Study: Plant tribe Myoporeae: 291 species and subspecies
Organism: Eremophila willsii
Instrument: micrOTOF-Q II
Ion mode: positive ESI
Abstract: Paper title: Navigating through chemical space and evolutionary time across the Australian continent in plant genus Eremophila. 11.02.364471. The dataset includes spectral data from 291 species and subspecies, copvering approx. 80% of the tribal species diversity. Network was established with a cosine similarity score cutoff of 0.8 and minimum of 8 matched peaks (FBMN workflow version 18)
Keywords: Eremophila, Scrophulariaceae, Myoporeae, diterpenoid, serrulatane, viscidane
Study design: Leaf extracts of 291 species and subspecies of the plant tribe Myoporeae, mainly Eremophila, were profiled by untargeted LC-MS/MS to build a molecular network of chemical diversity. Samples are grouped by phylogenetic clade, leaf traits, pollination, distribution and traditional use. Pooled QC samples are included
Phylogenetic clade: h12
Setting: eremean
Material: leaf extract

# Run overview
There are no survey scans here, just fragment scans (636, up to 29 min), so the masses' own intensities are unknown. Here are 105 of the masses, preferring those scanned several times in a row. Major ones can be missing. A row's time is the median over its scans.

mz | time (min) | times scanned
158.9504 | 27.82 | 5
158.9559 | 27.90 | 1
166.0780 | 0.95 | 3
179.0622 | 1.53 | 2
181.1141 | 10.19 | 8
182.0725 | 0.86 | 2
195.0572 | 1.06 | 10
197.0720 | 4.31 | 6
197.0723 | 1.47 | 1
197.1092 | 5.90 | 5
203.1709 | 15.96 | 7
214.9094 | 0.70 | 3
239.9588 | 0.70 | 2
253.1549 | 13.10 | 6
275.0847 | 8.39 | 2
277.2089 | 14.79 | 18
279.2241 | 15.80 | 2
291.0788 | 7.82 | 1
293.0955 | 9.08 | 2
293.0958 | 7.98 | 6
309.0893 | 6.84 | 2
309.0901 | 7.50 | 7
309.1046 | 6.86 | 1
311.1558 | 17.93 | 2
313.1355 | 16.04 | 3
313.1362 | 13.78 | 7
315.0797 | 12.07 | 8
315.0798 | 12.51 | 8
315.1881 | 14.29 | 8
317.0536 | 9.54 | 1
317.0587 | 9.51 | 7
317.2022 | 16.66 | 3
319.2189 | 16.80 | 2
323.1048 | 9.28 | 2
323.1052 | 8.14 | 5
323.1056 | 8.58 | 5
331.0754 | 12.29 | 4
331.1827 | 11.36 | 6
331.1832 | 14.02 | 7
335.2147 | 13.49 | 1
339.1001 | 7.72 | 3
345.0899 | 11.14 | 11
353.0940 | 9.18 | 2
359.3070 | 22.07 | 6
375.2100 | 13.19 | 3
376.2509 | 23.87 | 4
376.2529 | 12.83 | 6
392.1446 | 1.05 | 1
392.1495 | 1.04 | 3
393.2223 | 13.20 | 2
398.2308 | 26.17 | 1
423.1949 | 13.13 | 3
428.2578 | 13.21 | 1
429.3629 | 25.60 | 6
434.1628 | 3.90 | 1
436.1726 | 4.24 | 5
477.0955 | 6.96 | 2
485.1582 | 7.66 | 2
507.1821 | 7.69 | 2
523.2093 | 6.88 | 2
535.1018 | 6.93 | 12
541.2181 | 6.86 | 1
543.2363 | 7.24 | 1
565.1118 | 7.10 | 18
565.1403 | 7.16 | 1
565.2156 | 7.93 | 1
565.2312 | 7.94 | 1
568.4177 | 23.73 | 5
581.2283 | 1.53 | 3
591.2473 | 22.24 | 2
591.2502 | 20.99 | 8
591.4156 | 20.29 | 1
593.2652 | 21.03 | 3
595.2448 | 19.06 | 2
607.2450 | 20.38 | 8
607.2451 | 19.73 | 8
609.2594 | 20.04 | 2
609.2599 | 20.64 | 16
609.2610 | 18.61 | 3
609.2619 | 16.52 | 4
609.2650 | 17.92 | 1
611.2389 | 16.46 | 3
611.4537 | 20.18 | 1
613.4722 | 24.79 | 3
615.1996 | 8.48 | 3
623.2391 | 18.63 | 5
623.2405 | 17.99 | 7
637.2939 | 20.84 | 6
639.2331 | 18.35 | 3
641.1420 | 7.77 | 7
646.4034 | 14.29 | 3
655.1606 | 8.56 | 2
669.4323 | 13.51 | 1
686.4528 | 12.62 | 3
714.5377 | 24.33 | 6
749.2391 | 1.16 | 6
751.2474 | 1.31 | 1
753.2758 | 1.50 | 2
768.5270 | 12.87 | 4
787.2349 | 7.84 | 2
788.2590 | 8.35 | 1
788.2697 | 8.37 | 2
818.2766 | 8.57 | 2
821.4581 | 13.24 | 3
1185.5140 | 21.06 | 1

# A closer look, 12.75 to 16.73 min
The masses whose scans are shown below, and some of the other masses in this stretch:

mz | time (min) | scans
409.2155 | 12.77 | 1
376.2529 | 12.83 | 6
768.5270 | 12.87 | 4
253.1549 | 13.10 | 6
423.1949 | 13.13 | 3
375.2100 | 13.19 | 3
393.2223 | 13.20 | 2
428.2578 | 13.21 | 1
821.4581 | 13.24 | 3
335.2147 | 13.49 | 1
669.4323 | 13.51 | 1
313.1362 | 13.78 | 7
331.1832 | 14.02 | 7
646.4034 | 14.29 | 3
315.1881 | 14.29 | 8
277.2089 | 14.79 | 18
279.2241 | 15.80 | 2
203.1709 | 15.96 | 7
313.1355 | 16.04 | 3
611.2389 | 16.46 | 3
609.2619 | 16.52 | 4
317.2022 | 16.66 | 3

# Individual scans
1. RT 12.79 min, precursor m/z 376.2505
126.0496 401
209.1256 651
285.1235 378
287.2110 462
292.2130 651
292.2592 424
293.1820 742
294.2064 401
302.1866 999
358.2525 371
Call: Best ion formula, uncertain: C22H34NO4+. A better scan would help confirm this.

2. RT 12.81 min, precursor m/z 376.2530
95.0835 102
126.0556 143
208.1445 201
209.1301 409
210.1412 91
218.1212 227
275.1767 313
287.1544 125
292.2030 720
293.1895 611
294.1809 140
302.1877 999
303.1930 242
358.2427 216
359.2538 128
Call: Best ion formula, uncertain: C21H34N3O3+. Estimated probability 0.63.
Possible structures for C21H33N3O3 [M+H]+ (probability):
  43% CC(C)(C)C(=O)Nc1cc(NC(=O)C(C)(C)C)cc(NC(=O)C(C)(C)C)c1
  4% CC(C)CC(=O)Nc1cc(NC(=O)C(C)(C)C)cc(NC(=O)C(C)(C)C)c1
  53% something else
Fragment ions:
  m/z 126.0556 C6H8NO2+
  m/z 208.1445 C11H18N3O+ (C10H16O2 lost)
  m/z 209.1301 C11H17N2O2+ (C10H17NO lost)
  m/z 275.1767 C16H23N2O2+ (C5H11NO lost)
  m/z 294.1809 C15H24N3O3+ (C6H10 lost)
  m/z 302.1877 C17H24N3O2+ (C4H10O lost)

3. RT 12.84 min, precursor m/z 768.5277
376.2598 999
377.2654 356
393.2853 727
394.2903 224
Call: Best ion formula, uncertain: C42H70N7O6+. Another ion of the same compound would help confirm this. Estimated probability 0.52.

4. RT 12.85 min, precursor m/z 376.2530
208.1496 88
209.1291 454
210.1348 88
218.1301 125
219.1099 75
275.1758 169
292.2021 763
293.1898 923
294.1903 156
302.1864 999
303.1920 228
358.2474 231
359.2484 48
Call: Best ion formula, uncertain: C21H34N3O3+. Estimated probability 0.63.
Possible structures for C21H33N3O3 [M+H]+ (probability):
  43% CC(C)(C)C(=O)Nc1cc(NC(=O)C(C)(C)C)cc(NC(=O)C(C)(C)C)c1
  4% CC(C)CC(=O)Nc1cc(NC(=O)C(C)(C)C)cc(NC(=O)C(C)(C)C)c1
  53% something else
Fragment ions:
  m/z 209.1291 C11H17N2O2+ (C10H17NO lost)
  m/z 275.1758 C16H23N2O2+ (C5H11NO lost)
  m/z 292.2021 C16H26N3O2+ (C5H8O lost)
  m/z 302.1864 C17H24N3O2+ (C4H10O lost)
  m/z 358.2474 C21H32N3O2+ (H2O lost)

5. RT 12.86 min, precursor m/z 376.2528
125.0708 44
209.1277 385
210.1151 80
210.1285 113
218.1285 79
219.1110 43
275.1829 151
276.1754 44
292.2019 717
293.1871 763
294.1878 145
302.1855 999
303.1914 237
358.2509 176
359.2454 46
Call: Best ion formula, uncertain: C21H34N3O3+. Estimated probability 0.63.
Possible structures for C21H33N3O3 [M+H]+ (probability):
  43% CC(C)(C)C(=O)Nc1cc(NC(=O)C(C)(C)C)cc(NC(=O)C(C)(C)C)c1
  4% CC(C)CC(=O)Nc1cc(NC(=O)C(C)(C)C)cc(NC(=O)C(C)(C)C)c1
  53% something else
Fragment ions:
  m/z 125.0708 C6H9N2O+
  m/z 209.1277 C11H17N2O2+ (C10H17NO lost)
  m/z 218.1285 C12H16N3O+ (C9H18O2 lost)
  m/z 219.1110 C12H15N2O2+ (C9H19NO lost)
  m/z 276.1754 C20H22N+
  m/z 292.2019 C16H26N3O2+ (C5H8O lost)
  m/z 302.1855 C17H24N3O2+ (C4H10O lost)
  m/z 358.2509 C21H32N3O2+ (H2O lost)

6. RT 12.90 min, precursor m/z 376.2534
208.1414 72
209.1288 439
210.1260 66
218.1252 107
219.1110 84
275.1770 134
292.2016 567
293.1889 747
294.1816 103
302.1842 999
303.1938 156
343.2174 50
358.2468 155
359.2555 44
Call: Likely CC(C)(C)C(=O)Nc1cc(NC(=O)C(C)(C)C)cc(NC(=O)C(C)(C)C)c1 (C21H33N3O3, [M+H]+). Estimated probability 0.75.
Possible structures for C21H33N3O3 [M+H]+ (probability):
  75% CC(C)(C)C(=O)Nc1cc(NC(=O)C(C)(C)C)cc(NC(=O)C(C)(C)C)c1
  25% something else
Fragment ions:
  m/z 209.1288 C11H17N2O2+ (C10H17NO lost)
  m/z 219.1110 C12H15N2O2+ (C9H19NO lost)
  m/z 275.1770 C16H23N2O2+ (C5H11NO lost)
  m/z 292.2016 C16H26N3O2+ (C5H8O lost)
  m/z 302.1842 C17H24N3O2+ (C4H10O lost)
  m/z 303.1938 C19H27O3+ (C2H7N3 lost)
  m/z 358.2468 C21H32N3O2+ (H2O lost)

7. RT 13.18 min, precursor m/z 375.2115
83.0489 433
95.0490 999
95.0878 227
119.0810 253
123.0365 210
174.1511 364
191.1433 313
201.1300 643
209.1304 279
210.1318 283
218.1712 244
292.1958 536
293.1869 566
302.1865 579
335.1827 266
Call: Best ion formula, uncertain: C22H31O5+. A better scan would help confirm this. Estimated probability 0.80.
Possible structures for C22H34O7 [M+H-2H2O]+ (probability):
  28% Forskolin, C=CC1(C)CC(=O)C2(O)C(C)(O1)C(OC(C)=O)C(O)C1C(C)(C)CCC(O)C12C
  5% Isoforskolin, C=CC1(C)CC(=O)C2(O)C(C)(O1)C(O)C(OC(C)=O)C1C(C)(C)CCC(O)C12C
  67% something else
Fragment ions:
  m/z 83.0489 C5H7O+
  m/z 95.0490 C6H7O+
  m/z 191.1433 C13H19O+ (C9H12O4 lost)
  m/z 209.1304 C16H17+ (C6H14O5 lost)
  m/z 293.1869 C21H25O+
  m/z 335.1827 C19H27O5+ (C3H4 lost)

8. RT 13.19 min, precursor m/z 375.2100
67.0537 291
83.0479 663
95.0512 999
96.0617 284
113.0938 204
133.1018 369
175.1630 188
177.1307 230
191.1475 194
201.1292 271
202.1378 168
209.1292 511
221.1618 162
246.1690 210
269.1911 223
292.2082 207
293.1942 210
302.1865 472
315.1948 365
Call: Best ion formula, uncertain: C29H27+. May be an in-source fragment. Some main peaks are unassigned, so the spectrum may be mixed.

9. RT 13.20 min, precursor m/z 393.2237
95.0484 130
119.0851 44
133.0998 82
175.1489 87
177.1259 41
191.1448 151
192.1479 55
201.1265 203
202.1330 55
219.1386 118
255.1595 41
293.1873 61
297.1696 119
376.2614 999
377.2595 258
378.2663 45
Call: Best ion formula, uncertain: C22H33O6+. Another ion of the same compound would help confirm this. Some main peaks are unassigned, so the spectrum may be mixed.

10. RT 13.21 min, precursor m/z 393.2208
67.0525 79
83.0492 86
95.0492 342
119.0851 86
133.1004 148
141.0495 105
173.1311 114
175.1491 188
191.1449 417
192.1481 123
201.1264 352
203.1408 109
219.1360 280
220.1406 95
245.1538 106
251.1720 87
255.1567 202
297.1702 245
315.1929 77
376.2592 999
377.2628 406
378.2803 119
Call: Best ion formula, uncertain: C29H29O+. May be an in-source fragment. Some main peaks are unassigned, so the spectrum may be mixed.

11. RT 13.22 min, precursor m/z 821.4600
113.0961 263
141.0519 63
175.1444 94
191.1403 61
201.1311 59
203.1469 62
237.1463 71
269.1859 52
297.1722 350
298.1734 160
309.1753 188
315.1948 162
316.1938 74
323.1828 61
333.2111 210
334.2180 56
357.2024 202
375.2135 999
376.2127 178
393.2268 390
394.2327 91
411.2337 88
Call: Best ion formula, uncertain: C44H69O14+. Estimated probability 0.84.
Fragment ions:
  m/z 113.0961 C7H13O+
  m/z 237.1463 C14H21O3+
  m/z 297.1722 C16H25O5+
  m/z 315.1948 C20H27O3+
  m/z 357.2024 C22H29O4+
  m/z 393.2268 C22H33O6+

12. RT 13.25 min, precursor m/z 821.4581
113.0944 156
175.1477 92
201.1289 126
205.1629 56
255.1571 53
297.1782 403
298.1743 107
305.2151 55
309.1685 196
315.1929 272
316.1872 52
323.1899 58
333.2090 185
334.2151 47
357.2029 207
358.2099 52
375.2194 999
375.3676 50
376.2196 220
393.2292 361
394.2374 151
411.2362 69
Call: Best ion formula, uncertain: C44H69O14+. A better scan would help confirm this. Estimated probability 0.81.
Fragment ions:
  m/z 113.0944 C7H13O+
  m/z 175.1477 C13H19+
  m/z 201.1289 C14H17O+
  m/z 255.1571 C14H23O4+
  m/z 309.1685 C17H25O5+
  m/z 315.1929 C20H27O3+
  m/z 333.2090 C20H29O4+
  m/z 357.2029 C22H29O4+
  m/z 375.2194 C22H31O5+
  m/z 393.2292 C22H33O6+

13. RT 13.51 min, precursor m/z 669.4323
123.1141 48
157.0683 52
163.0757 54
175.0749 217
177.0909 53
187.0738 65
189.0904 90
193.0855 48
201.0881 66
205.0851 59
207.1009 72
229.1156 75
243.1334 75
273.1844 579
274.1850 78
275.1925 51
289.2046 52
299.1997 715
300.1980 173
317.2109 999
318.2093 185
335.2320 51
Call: Best ion formula, uncertain: C40H61O8+. A better scan would help confirm this. Estimated probability 0.75.
Fragment ions:
  m/z 163.0757 C10H11O2+
  m/z 175.0749 C11H11O2+
  m/z 177.0909 C11H13O2+
  m/z 187.0738 C12H11O2+
  m/z 189.0904 C12H13O2+
  m/z 193.0855 C11H13O3+
  m/z 205.0851 C12H13O3+
  m/z 207.1009 C12H15O3+
  m/z 273.1844 C18H25O2+
  m/z 299.1997 C20H27O2+
  m/z 317.2109 C20H29O3+

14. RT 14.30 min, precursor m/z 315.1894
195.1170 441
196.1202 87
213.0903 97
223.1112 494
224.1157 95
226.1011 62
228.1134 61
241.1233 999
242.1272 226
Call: Best ion formula, uncertain: C18H28NaO3+. Another ion of the same compound would help confirm this. Some main peaks are unassigned, so the spectrum may be mixed.

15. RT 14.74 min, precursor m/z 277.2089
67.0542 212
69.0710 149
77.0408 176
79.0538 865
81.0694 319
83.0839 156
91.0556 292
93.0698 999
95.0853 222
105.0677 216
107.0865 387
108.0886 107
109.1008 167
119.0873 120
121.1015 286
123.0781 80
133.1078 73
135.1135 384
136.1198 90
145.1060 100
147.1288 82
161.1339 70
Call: Best ion formula, uncertain: C16H30NaO2+. Estimated probability 0.72.
Fragment ions:
  m/z 67.0542 C5H7+
  m/z 69.0710 C5H9+
  m/z 79.0538 C6H7+
  m/z 81.0694 C6H9+ (C10H21NaO2 lost)
  m/z 83.0839 C6H11+ (C10H19NaO2 lost)
  m/z 91.0556 C7H7+
  m/z 93.0698 C7H9+
  m/z 95.0853 C7H11+ (C9H19NaO2 lost)
  m/z 107.0865 C8H11+
  m/z 109.1008 C8H13+ (C8H17NaO2 lost)
  m/z 119.0873 C9H11+
  m/z 121.1015 C9H13+
  m/z 123.0781 C6H12NaO+ (C10H18O lost)

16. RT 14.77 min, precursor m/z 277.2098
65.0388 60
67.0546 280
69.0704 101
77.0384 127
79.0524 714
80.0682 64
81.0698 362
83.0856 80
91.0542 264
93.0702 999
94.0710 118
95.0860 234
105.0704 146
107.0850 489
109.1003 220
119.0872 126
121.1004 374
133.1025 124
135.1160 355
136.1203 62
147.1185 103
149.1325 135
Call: Best ion formula, uncertain: C16H30NaO2+. A better scan would help confirm this. Estimated probability 0.70.
Fragment ions:
  m/z 65.0388 C5H5+
  m/z 67.0546 C5H7+
  m/z 69.0704 C5H9+
  m/z 77.0384 C6H5+
  m/z 81.0698 C6H9+ (C10H21NaO2 lost)
  m/z 83.0856 C6H11+ (C10H19NaO2 lost)
  m/z 91.0542 C7H7+
  m/z 93.0702 C7H9+
  m/z 95.0860 C7H11+ (C9H19NaO2 lost)
  m/z 105.0704 C8H9+
  m/z 107.0850 C8H11+
  m/z 119.0872 C9H11+
  m/z 133.1025 C10H13+
  m/z 147.1185 C11H15+
  m/z 149.1325 C11H17+

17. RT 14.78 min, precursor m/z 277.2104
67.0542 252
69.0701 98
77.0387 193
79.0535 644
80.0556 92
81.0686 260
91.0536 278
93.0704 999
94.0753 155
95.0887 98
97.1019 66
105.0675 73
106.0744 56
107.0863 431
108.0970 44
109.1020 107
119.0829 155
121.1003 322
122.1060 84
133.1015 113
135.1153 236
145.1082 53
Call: Best ion formula, uncertain: C16H30NaO2+. A better scan would help confirm this. Estimated probability 0.68.
Fragment ions:
  m/z 67.0542 C5H7+
  m/z 69.0701 C5H9+
  m/z 77.0387 C6H5+
  m/z 93.0704 C7H9+
  m/z 97.1019 C7H13+ (C9H17NaO2 lost)
  m/z 107.0863 C8H11+
  m/z 109.1020 C8H13+ (C8H17NaO2 lost)
  m/z 133.1015 C10H13+

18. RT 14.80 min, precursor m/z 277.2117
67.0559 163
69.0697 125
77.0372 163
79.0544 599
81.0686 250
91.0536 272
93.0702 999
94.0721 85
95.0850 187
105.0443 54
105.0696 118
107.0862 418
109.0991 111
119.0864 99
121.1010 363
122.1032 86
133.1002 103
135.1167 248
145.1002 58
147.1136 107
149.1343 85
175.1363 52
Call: Best ion formula, uncertain: C16H30NaO2+. A better scan would help confirm this. Estimated probability 0.70.
Fragment ions:
  m/z 67.0559 C5H7+
  m/z 69.0697 C5H9+
  m/z 79.0544 C6H7+
  m/z 91.0536 C7H7+
  m/z 93.0702 C7H9+
  m/z 95.0850 C7H11+ (C9H19NaO2 lost)
  m/z 105.0696 C8H9+
  m/z 107.0862 C8H11+
  m/z 119.0864 C9H11+
  m/z 121.1010 C9H13+
  m/z 135.1167 C10H15+

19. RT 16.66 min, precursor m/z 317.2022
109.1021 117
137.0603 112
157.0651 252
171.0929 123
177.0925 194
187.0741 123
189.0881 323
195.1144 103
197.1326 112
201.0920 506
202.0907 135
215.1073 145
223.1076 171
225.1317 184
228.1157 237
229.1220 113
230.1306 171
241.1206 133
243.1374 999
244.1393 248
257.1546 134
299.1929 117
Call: Probably not a sample metabolite as such: calcium adduct ion, CaC15H33O4+. Estimated probability 0.60.

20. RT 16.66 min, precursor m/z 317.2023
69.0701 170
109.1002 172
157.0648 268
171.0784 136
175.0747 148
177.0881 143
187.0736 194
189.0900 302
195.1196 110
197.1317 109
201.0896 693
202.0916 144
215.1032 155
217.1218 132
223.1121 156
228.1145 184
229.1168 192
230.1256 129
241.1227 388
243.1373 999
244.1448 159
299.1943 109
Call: Probably not a sample metabolite as such: calcium adduct ion, CaC15H33O4+. Estimated probability 0.60.

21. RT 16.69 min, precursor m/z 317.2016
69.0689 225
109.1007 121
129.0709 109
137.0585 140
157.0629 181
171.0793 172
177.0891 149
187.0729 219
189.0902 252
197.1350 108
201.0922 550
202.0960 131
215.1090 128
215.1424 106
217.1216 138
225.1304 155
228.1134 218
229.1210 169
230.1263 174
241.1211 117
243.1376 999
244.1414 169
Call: Probably not a sample metabolite as such: calcium adduct ion, CaC15H33O4+. Estimated probability 0.60.

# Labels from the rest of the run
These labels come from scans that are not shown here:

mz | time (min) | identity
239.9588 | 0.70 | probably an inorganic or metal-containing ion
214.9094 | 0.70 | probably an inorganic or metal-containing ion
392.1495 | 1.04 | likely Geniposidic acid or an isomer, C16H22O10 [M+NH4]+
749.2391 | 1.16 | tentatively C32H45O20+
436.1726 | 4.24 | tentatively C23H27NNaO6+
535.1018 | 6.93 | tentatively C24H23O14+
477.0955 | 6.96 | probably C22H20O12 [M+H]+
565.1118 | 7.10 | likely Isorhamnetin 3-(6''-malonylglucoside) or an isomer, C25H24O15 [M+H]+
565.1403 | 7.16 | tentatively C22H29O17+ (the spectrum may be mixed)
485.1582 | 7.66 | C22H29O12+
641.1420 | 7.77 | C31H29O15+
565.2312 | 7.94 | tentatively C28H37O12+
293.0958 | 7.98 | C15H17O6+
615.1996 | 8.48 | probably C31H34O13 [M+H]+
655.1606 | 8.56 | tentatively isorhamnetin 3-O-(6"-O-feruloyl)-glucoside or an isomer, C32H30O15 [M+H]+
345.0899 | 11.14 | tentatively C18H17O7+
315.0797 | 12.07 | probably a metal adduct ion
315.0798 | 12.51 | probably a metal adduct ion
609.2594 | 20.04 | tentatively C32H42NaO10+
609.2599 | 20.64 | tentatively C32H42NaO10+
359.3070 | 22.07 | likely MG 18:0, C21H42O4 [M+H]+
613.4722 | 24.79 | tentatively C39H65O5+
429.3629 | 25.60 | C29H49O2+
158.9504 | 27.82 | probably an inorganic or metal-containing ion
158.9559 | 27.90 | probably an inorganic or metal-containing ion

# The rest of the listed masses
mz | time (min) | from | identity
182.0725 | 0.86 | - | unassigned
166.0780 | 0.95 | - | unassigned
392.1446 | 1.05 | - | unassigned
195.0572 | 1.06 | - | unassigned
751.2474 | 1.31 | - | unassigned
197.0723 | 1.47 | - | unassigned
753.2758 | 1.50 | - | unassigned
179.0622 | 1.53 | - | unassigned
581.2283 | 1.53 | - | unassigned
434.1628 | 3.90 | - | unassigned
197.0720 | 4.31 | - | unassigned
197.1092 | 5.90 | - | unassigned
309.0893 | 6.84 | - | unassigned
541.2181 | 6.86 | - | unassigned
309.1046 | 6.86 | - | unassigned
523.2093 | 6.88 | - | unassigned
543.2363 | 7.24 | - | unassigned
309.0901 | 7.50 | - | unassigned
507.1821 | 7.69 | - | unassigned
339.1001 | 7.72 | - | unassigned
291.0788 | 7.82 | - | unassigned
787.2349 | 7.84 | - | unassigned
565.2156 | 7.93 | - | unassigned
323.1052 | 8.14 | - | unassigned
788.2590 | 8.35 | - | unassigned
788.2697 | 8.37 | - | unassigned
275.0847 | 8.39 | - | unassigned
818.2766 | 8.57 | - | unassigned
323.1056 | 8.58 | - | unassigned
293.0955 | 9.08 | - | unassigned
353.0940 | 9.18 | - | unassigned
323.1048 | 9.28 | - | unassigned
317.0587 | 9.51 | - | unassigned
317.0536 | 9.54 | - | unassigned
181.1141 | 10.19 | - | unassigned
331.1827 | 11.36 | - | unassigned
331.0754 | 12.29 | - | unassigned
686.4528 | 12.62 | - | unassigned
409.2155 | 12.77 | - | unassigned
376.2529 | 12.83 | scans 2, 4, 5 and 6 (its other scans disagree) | likely CC(C)(C)C(=O)Nc1cc(NC(=O)C(C)(C)C)cc(NC(=O)C(C)(C)C)c1, C21H33N3O3 [M+H]+, usually a lab contaminant
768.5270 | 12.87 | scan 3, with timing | probably [2M+NH4]+ of the molecule that gives 376.2529 (C21H33N3O3), usually a lab contaminant
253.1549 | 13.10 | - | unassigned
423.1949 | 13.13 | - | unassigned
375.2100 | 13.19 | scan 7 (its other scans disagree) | tentatively C22H31O5+
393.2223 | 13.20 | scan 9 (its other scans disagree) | tentatively C22H33O6+ (the spectrum may be mixed)
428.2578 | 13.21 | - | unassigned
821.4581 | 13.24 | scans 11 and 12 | tentatively C44H69O14+
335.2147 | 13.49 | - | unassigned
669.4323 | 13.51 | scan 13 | tentatively C40H61O8+
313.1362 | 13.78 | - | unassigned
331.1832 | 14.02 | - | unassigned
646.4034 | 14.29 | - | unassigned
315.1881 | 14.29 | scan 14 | tentatively C18H28NaO3+ (the spectrum may be mixed)
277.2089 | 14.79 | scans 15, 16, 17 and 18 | tentatively C16H30NaO2+
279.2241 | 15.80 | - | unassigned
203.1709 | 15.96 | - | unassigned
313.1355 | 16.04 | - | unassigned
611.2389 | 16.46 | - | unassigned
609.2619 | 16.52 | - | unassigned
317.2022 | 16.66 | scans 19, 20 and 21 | probably a calcium adduct ion
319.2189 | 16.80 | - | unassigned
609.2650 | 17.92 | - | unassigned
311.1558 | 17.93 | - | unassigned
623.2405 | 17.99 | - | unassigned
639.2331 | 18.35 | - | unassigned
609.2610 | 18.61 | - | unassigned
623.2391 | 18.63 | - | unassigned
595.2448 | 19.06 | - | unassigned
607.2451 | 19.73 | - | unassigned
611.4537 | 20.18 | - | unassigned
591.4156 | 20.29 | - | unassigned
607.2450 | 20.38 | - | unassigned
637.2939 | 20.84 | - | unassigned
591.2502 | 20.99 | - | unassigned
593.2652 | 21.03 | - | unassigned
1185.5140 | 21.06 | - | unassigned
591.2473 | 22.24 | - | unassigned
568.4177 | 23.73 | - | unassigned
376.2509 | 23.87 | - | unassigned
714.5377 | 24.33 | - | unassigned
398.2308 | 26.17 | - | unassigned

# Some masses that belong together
- At 12.83 min, 2 masses probably come from one molecule, likely CC(C)(C)C(=O)Nc1cc(NC(=O)C(C)(C)C)cc(NC(=O)C(C)(C)C)c1 (C21H33N3O3), usually a lab contaminant: 376.2529 [M+H]+ and 768.5270 [2M+NH4]+.